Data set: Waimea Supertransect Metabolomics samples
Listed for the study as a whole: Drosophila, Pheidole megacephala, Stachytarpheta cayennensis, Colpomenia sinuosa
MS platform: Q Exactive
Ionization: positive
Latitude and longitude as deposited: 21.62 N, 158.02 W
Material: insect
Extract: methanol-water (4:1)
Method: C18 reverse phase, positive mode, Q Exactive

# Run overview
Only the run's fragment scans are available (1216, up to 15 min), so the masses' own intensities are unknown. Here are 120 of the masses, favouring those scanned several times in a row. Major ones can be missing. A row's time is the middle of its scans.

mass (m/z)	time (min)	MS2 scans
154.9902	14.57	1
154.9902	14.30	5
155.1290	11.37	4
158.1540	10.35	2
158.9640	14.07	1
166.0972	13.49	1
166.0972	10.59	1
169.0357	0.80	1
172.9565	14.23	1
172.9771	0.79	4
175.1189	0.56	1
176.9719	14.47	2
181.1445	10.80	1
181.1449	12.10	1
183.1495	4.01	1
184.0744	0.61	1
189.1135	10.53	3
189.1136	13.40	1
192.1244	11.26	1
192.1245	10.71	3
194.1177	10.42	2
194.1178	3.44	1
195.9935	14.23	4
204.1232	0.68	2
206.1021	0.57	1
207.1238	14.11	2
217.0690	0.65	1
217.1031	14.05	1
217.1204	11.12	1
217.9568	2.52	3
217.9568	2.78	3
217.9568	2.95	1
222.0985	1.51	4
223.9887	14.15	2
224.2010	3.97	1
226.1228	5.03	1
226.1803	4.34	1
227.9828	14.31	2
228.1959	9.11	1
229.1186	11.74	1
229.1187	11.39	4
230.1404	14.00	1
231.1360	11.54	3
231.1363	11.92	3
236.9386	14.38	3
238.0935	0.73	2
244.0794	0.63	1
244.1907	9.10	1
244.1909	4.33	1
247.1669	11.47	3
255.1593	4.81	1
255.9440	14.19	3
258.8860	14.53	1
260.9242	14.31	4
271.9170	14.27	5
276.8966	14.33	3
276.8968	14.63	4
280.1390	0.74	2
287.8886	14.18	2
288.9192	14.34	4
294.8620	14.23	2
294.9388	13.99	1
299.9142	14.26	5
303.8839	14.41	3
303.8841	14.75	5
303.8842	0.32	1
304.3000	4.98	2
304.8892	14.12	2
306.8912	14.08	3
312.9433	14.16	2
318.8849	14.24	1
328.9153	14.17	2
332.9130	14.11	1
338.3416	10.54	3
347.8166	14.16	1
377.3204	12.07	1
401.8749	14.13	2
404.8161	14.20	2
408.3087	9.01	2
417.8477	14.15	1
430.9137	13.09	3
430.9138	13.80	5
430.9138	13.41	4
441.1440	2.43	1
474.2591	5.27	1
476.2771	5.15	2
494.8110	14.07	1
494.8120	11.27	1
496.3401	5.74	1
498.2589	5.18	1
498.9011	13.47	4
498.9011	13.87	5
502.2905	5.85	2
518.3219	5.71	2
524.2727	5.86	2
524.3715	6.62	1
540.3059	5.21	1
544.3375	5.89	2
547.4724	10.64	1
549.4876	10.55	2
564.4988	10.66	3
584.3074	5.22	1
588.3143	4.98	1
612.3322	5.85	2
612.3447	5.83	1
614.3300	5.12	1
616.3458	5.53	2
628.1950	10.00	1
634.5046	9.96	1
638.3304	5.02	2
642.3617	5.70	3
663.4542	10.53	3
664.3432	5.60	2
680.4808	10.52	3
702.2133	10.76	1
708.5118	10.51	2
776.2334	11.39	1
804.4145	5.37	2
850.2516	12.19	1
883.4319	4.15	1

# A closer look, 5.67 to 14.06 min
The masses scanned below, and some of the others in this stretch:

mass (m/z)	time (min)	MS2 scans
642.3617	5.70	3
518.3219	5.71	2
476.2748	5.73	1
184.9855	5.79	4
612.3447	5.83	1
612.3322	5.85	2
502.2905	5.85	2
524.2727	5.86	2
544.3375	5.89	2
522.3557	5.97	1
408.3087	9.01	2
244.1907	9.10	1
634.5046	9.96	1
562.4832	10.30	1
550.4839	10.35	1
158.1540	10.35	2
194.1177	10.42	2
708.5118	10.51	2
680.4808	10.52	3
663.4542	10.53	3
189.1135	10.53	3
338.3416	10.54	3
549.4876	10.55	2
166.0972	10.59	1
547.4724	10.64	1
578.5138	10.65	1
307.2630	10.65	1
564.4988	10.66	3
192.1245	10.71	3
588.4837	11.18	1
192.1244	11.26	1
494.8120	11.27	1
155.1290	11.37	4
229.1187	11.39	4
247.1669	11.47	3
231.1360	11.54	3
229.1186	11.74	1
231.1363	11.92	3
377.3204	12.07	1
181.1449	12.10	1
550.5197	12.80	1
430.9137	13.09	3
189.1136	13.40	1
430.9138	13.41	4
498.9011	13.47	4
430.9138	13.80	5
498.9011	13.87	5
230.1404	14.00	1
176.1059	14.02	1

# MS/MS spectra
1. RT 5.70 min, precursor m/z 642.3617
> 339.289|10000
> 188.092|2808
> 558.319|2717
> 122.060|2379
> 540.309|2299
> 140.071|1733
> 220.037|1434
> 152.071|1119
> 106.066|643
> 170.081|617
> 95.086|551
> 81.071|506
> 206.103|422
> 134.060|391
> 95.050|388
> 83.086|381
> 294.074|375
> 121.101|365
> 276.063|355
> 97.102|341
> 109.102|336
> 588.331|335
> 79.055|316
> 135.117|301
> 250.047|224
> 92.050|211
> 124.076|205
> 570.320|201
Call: Fragments with one fitting formula: 140.071 C7H10NO2+, 122.060 C7H8NO+, 106.066 C7H8N+, 95.086 C7H11+, 81.071 C6H9+. No formula scored well. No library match.

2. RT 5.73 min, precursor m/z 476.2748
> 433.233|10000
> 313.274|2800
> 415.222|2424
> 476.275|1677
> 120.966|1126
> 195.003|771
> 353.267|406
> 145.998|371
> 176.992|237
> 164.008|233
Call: A weak lead: LPE 16:0, C21H44NO7P, [M+Na]+.

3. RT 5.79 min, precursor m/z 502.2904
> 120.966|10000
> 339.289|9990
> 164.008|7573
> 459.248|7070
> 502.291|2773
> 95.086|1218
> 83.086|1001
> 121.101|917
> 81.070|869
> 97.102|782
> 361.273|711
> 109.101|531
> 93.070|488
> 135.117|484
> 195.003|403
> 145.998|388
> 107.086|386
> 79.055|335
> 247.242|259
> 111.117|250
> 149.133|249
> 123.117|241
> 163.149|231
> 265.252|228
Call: Ion formula C23H46NNaO7P+; adduct and structure open. Estimated probability 1.00. Likely class: Glycerophospholipids.
Annotated peaks:
- m/z 502.291 precursor
- m/z 361.273 C21H38NaO3+
- m/z 339.289 C19H40NaO3+
- m/z 195.003 C3H9NaO6P+
- m/z 164.008 C2H8NNaO4P+
- m/z 135.117 C10H15+
- m/z 121.101 C9H13+
- m/z 109.101 C8H13+
- m/z 97.102 C7H13+
- m/z 95.086 C7H11+
- m/z 93.070 C7H9+
- m/z 83.086 C6H11+
- m/z 81.070 C6H9+

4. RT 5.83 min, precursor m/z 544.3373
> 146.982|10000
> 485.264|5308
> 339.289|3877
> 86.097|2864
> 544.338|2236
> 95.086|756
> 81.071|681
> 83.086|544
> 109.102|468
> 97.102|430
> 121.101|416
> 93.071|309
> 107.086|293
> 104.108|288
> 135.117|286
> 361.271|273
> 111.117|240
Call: Ion formula C26H52NNaO7P+; adduct and structure open. Estimated probability 0.99. Likely class: Glycerophospholipids.
Annotated peaks:
- m/z 544.338 precursor
- m/z 339.289 C19H40NaO3+
- m/z 146.982 C2H5NaO4P+
- m/z 121.101 C9H13+
- m/z 109.102 C8H13+
- m/z 97.102 C7H13+
- m/z 95.086 C7H11+
- m/z 86.097 C5H12N+
- m/z 83.086 C6H11+
- m/z 81.071 C6H9+

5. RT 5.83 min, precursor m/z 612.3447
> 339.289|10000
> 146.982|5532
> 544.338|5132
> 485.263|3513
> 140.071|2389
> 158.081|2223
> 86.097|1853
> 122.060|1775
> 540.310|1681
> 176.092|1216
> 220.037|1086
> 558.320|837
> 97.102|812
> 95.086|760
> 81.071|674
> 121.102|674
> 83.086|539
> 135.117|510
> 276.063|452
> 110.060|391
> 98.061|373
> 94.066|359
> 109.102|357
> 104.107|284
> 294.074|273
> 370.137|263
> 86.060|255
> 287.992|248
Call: Fragments with one fitting formula: 158.081 C7H12NO3+, 140.071 C7H10NO2+, 135.117 C10H15+, 122.060 C7H8NO+, 121.102 C9H13+, 97.102 C7H13+, 95.086 C7H11+, 86.097 C5H12N+, 83.086 C6H11+, 81.071 C6H9+. No formula scored well. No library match.

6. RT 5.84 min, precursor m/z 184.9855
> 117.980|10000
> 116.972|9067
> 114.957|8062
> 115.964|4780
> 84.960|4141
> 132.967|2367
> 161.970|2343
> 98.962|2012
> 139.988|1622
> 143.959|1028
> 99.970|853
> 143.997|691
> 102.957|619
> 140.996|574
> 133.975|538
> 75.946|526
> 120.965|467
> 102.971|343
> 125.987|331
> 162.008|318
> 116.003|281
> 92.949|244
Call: Reads as inorganic or metal-containing ion. Estimated probability 0.80.

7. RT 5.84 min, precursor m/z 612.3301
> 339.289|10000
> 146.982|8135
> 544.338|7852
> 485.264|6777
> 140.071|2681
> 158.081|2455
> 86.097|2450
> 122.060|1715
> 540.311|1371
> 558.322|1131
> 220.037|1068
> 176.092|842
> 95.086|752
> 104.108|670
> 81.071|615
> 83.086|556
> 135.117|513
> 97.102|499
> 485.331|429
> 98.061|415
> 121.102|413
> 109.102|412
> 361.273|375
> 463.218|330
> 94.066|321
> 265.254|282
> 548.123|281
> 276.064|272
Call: Fragments with one fitting formula: 158.081 C7H12NO3+, 135.117 C10H15+, 122.060 C7H8NO+, 104.108 C5H14NO+, 95.086 C7H11+, 86.097 C5H12N+, 83.086 C6H11+. No formula scored well. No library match.

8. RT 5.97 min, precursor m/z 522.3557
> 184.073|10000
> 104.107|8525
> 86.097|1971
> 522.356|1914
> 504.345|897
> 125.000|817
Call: Lipid: LPC 18:1 (C26H52NO7P, [M+H]+).
Annotated peaks:
- m/z 522.356 precursor
- m/z 184.073 C5H15NO4P+
- m/z 125.000 C2H6O4P+
- m/z 104.107 C5H14NO+
- m/z 86.097 C5H12N+

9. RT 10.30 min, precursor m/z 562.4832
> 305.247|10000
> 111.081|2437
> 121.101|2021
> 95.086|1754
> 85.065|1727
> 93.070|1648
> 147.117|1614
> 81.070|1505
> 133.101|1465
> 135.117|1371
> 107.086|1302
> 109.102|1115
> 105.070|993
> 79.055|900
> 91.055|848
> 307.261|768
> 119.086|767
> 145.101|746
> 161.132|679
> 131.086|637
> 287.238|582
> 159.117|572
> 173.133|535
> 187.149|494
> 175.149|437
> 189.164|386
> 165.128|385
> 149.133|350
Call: Ion formula probably C35H64NO4+. Estimated probability 0.79.
Annotated peaks:
- m/z 287.238 C20H31O+
- m/z 187.149 C14H19+
- m/z 175.149 C13H19+
- m/z 173.133 C13H17+
- m/z 161.132 C12H17+
- m/z 159.117 C12H15+
- m/z 147.117 C11H15+
- m/z 145.101 C11H13+
- m/z 135.117 C10H15+
- m/z 133.101 C10H13+
- m/z 131.086 C10H11+
- m/z 121.101 C9H13+
- m/z 119.086 C9H11+
- m/z 111.081 C7H11O+
- m/z 109.102 C8H13+
- m/z 107.086 C8H11+
- m/z 105.070 C8H9+
- m/z 95.086 C7H11+
- m/z 93.070 C7H9+
- m/z 91.055 C7H7+
- m/z 85.065 C5H9O+
- m/z 81.070 C6H9+
- m/z 79.055 C6H7+

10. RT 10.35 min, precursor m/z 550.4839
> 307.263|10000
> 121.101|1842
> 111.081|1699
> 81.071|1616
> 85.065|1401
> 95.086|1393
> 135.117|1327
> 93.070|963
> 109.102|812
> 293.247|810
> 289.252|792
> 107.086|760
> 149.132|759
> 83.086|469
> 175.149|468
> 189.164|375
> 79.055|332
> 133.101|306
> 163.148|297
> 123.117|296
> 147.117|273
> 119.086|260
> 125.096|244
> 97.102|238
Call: Ion formula probably C34H64NO4+.

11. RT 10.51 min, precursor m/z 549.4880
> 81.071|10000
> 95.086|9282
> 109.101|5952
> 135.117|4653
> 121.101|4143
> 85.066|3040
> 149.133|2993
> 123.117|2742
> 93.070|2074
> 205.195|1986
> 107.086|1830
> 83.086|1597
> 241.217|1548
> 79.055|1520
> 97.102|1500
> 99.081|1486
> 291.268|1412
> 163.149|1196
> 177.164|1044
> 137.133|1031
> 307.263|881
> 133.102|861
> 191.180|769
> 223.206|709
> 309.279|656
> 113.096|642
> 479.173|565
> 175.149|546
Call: Ion formula probably C35H65O4+. Estimated probability 0.66.
Annotated peaks:
- m/z 307.263 C20H35O2+
- m/z 241.217 C15H29O2+
- m/z 223.206 C15H27O+
- m/z 205.195 C15H25+
- m/z 191.180 C14H23+
- m/z 177.164 C13H21+
- m/z 175.149 C13H19+
- m/z 163.149 C12H19+
- m/z 149.133 C11H17+
- m/z 137.133 C10H17+
- m/z 135.117 C10H15+
- m/z 133.102 C10H13+
- m/z 123.117 C9H15+
- m/z 121.101 C9H13+
- m/z 113.096 C7H13O+
- m/z 109.101 C8H13+
- m/z 107.086 C8H11+
- m/z 99.081 C6H11O+
- m/z 97.102 C7H13+
- m/z 95.086 C7H11+
- m/z 93.070 C7H9+
- m/z 85.066 C5H9O+
- m/z 83.086 C6H11+
- m/z 81.071 C6H9+
- m/z 79.055 C6H7+

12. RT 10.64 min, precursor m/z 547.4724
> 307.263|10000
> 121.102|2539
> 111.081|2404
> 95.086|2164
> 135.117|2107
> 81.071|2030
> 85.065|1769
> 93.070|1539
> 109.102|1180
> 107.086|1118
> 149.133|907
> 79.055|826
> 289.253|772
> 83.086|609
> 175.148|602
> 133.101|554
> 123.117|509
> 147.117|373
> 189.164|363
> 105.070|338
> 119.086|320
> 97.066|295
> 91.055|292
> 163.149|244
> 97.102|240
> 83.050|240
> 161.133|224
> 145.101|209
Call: Ion formula C35H63O4+; adduct and structure open. Estimated probability 0.97.
Annotated peaks:
- m/z 307.263 C20H35O2+
- m/z 175.148 C13H19+
- m/z 149.133 C11H17+
- m/z 135.117 C10H15+
- m/z 133.101 C10H13+
- m/z 123.117 C9H15+
- m/z 121.102 C9H13+
- m/z 111.081 C7H11O+
- m/z 109.102 C8H13+
- m/z 107.086 C8H11+
- m/z 95.086 C7H11+
- m/z 93.070 C7H9+
- m/z 85.065 C5H9O+
- m/z 83.086 C6H11+
- m/z 81.071 C6H9+
- m/z 79.055 C6H7+

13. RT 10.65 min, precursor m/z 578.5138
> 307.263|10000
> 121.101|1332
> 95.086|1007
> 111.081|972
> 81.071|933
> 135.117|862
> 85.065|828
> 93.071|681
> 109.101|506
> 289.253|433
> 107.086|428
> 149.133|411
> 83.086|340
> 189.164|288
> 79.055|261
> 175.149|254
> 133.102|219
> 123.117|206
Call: Ion formula probably C36H68NO4+.

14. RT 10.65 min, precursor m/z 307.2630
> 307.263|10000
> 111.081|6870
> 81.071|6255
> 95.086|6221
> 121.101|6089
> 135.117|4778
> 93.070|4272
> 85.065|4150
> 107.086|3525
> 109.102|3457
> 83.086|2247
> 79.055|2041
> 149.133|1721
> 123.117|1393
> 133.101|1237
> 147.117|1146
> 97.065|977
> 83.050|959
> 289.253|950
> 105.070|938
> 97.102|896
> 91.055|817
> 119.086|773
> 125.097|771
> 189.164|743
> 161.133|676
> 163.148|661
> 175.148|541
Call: Ion formula C20H35O2+; adduct and structure open. Estimated probability 1.00.
Annotated peaks:
- m/z 307.263 precursor
- m/z 289.253 C20H33O+ (loss of H2O)
- m/z 189.164 C14H21+
- m/z 175.148 C13H19+
- m/z 163.148 C12H19+
- m/z 161.133 C12H17+
- m/z 149.133 C11H17+
- m/z 147.117 C11H15+
- m/z 135.117 C10H15+
- m/z 133.101 C10H13+
- m/z 125.097 C8H13O+
- m/z 123.117 C9H15+
- m/z 121.101 C9H13+
- m/z 119.086 C9H11+
- m/z 111.081 C7H11O+
- m/z 109.102 C8H13+
- m/z 107.086 C8H11+
- m/z 105.070 C8H9+
- m/z 97.102 C7H13+
- m/z 97.065 C6H9O+
- m/z 95.086 C7H11+
- m/z 93.070 C7H9+
- m/z 91.055 C7H7+
- m/z 85.065 C5H9O+
- m/z 83.086 C6H11+
- m/z 83.050 C5H7O+
- m/z 81.071 C6H9+
- m/z 79.055 C6H7+

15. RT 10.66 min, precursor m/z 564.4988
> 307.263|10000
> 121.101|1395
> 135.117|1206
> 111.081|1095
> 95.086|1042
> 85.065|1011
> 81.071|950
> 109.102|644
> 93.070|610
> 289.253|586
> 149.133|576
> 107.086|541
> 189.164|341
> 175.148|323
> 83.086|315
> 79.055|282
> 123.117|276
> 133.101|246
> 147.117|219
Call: Ion C35H66NO4+, likely [M+NH4]+ of C35H62O4; structure open.

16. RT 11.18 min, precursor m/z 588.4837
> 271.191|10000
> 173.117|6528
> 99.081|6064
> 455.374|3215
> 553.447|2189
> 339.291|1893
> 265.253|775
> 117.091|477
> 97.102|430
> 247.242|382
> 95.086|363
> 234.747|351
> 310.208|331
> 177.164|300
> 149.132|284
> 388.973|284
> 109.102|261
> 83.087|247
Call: Ion formula C33H66NO7+; adduct and structure open. Estimated probability 0.96. Likely class: Glycerolipids.
Annotated peaks:
- m/z 553.447 C33H61O6+ (loss of H2O + NH3)
- m/z 455.374 C27H51O5+
- m/z 339.291 C21H39O3+
- m/z 271.191 C15H27O4+
- m/z 265.253 C18H33O+
- m/z 173.117 C9H17O3+
- m/z 117.091 C6H13O2+
- m/z 99.081 C6H11O+
- m/z 97.102 C7H13+

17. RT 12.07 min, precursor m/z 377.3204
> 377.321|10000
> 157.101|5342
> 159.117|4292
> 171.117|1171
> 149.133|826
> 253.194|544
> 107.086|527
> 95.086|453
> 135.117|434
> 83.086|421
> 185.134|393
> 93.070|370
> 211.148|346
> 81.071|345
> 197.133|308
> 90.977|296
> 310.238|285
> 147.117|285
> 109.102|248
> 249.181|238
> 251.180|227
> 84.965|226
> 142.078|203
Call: Ion formula C28H41+; adduct and structure open. Estimated probability 0.99.
Candidates for C28H44O2 [M+H-2H2O]+, with the chance of each:
- CC1=C(C=CC2=CCCC3(C)C2CCC3C(C)C=CC(C)C(C)C)CC(O)CC1O: 0.06
- CC(C)C(C)C=CC(C)C1CCC2C3=C(CCC21C)C1(C)CCC(O)CC1(O)C=C3 (in silico): 0.05
- none of these: 0.89
Annotated peaks:
- m/z 377.321 precursor
- m/z 251.180 C19H23+
- m/z 211.148 C16H19+
- m/z 197.133 C15H17+
- m/z 185.134 C14H17+
- m/z 171.117 C13H15+
- m/z 159.117 C12H15+
- m/z 157.101 C12H13+
- m/z 149.133 C11H17+
- m/z 147.117 C11H15+
- m/z 135.117 C10H15+
- m/z 109.102 C8H13+
- m/z 107.086 C8H11+
- m/z 95.086 C7H11+
- m/z 93.070 C7H9+
- m/z 83.086 C6H11+
- m/z 81.071 C6H9+

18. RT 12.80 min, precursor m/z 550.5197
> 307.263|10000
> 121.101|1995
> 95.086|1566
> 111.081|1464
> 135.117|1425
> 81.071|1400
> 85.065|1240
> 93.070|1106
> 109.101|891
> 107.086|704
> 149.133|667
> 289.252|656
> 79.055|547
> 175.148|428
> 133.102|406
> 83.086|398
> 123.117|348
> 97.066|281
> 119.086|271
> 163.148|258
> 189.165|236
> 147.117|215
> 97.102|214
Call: Ion formula probably C35H68NO3+. Estimated probability 0.54.
Annotated peaks:
- m/z 307.263 C20H35O2+
- m/z 175.148 C13H19+
- m/z 149.133 C11H17+
- m/z 135.117 C10H15+
- m/z 133.102 C10H13+
- m/z 121.101 C9H13+
- m/z 111.081 C7H11O+
- m/z 109.101 C8H13+
- m/z 107.086 C8H11+
- m/z 95.086 C7H11+
- m/z 93.070 C7H9+
- m/z 85.065 C5H9O+
- m/z 81.071 C6H9+
- m/z 79.055 C6H7+

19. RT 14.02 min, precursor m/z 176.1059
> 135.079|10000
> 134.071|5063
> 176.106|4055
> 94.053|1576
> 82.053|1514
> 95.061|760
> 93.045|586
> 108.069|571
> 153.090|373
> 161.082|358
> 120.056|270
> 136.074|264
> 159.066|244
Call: Fragments with one fitting formula: 134.071 C7H8N3+. No formula scored well. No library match.

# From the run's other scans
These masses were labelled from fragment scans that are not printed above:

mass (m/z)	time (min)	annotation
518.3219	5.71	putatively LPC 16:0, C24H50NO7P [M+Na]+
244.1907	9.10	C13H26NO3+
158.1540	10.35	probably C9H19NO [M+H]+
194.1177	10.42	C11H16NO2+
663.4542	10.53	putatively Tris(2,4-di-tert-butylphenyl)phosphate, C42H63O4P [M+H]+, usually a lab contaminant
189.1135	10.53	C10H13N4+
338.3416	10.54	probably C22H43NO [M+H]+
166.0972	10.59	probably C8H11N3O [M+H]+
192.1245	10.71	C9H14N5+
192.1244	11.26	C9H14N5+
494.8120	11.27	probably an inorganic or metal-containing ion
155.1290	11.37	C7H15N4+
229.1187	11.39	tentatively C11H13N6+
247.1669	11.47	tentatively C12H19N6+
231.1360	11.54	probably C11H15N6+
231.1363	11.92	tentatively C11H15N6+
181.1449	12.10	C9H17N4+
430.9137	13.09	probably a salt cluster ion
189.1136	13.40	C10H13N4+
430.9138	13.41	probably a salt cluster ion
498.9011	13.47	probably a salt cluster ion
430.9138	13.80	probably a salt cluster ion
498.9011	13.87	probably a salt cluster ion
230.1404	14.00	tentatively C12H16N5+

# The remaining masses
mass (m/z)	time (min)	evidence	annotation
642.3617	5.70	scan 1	no label
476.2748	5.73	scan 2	tentatively LPE 16:0, C21H44NO7P [M+Na]+
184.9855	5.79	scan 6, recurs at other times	probably an inorganic or metal-containing ion (perhaps background, or a peak's tail)
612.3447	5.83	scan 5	no label
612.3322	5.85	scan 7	no label
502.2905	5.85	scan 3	C23H46NNaO7P+
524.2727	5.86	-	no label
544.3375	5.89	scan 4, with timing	probably [M+Na]+ of the molecule that gives 522.3557 (LPC 18:1)
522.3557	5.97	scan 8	LPC 18:1, C26H52NO7P [M+H]+
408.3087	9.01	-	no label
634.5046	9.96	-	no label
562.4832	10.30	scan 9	tentatively C35H64NO4+
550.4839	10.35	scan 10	tentatively C34H64NO4+
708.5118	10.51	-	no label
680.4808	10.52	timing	probably [M+NH4]+ of the molecule that gives 663.4542 (putatively Tris(2,4-di-tert-butylphenyl)phosphate), usually a lab contaminant
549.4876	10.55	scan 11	tentatively C35H65O4+
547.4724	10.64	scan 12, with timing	probably [M+H]+ of the molecule that gives 564.4988 (C35H62O4)
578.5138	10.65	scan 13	tentatively C36H68NO4+
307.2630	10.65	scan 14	C20H35O2+
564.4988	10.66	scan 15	probably C35H62O4 [M+NH4]+
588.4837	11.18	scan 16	C33H66NO7+
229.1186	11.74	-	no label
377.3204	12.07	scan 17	C28H41+
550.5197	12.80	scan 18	tentatively C35H68NO3+
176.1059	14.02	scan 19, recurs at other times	no label (perhaps background, or a peak's tail)

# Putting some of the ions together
- At 5.97 min, 2 masses probably come from one molecule, LPC 18:1 (C26H52NO7P): 522.3557 [M+H]+ and 544.3375 [M+Na]+.
- At 10.53 min, 2 masses probably come from one molecule, putatively Tris(2,4-di-tert-butylphenyl)phosphate (C42H63O4P), usually a lab contaminant: 663.4542 [M+H]+ and 680.4808 [M+NH4]+.
- At 10.66 min, 2 masses probably come from one molecule, C35H62O4: 564.4988 [M+NH4]+ and 547.4724 [M+H]+.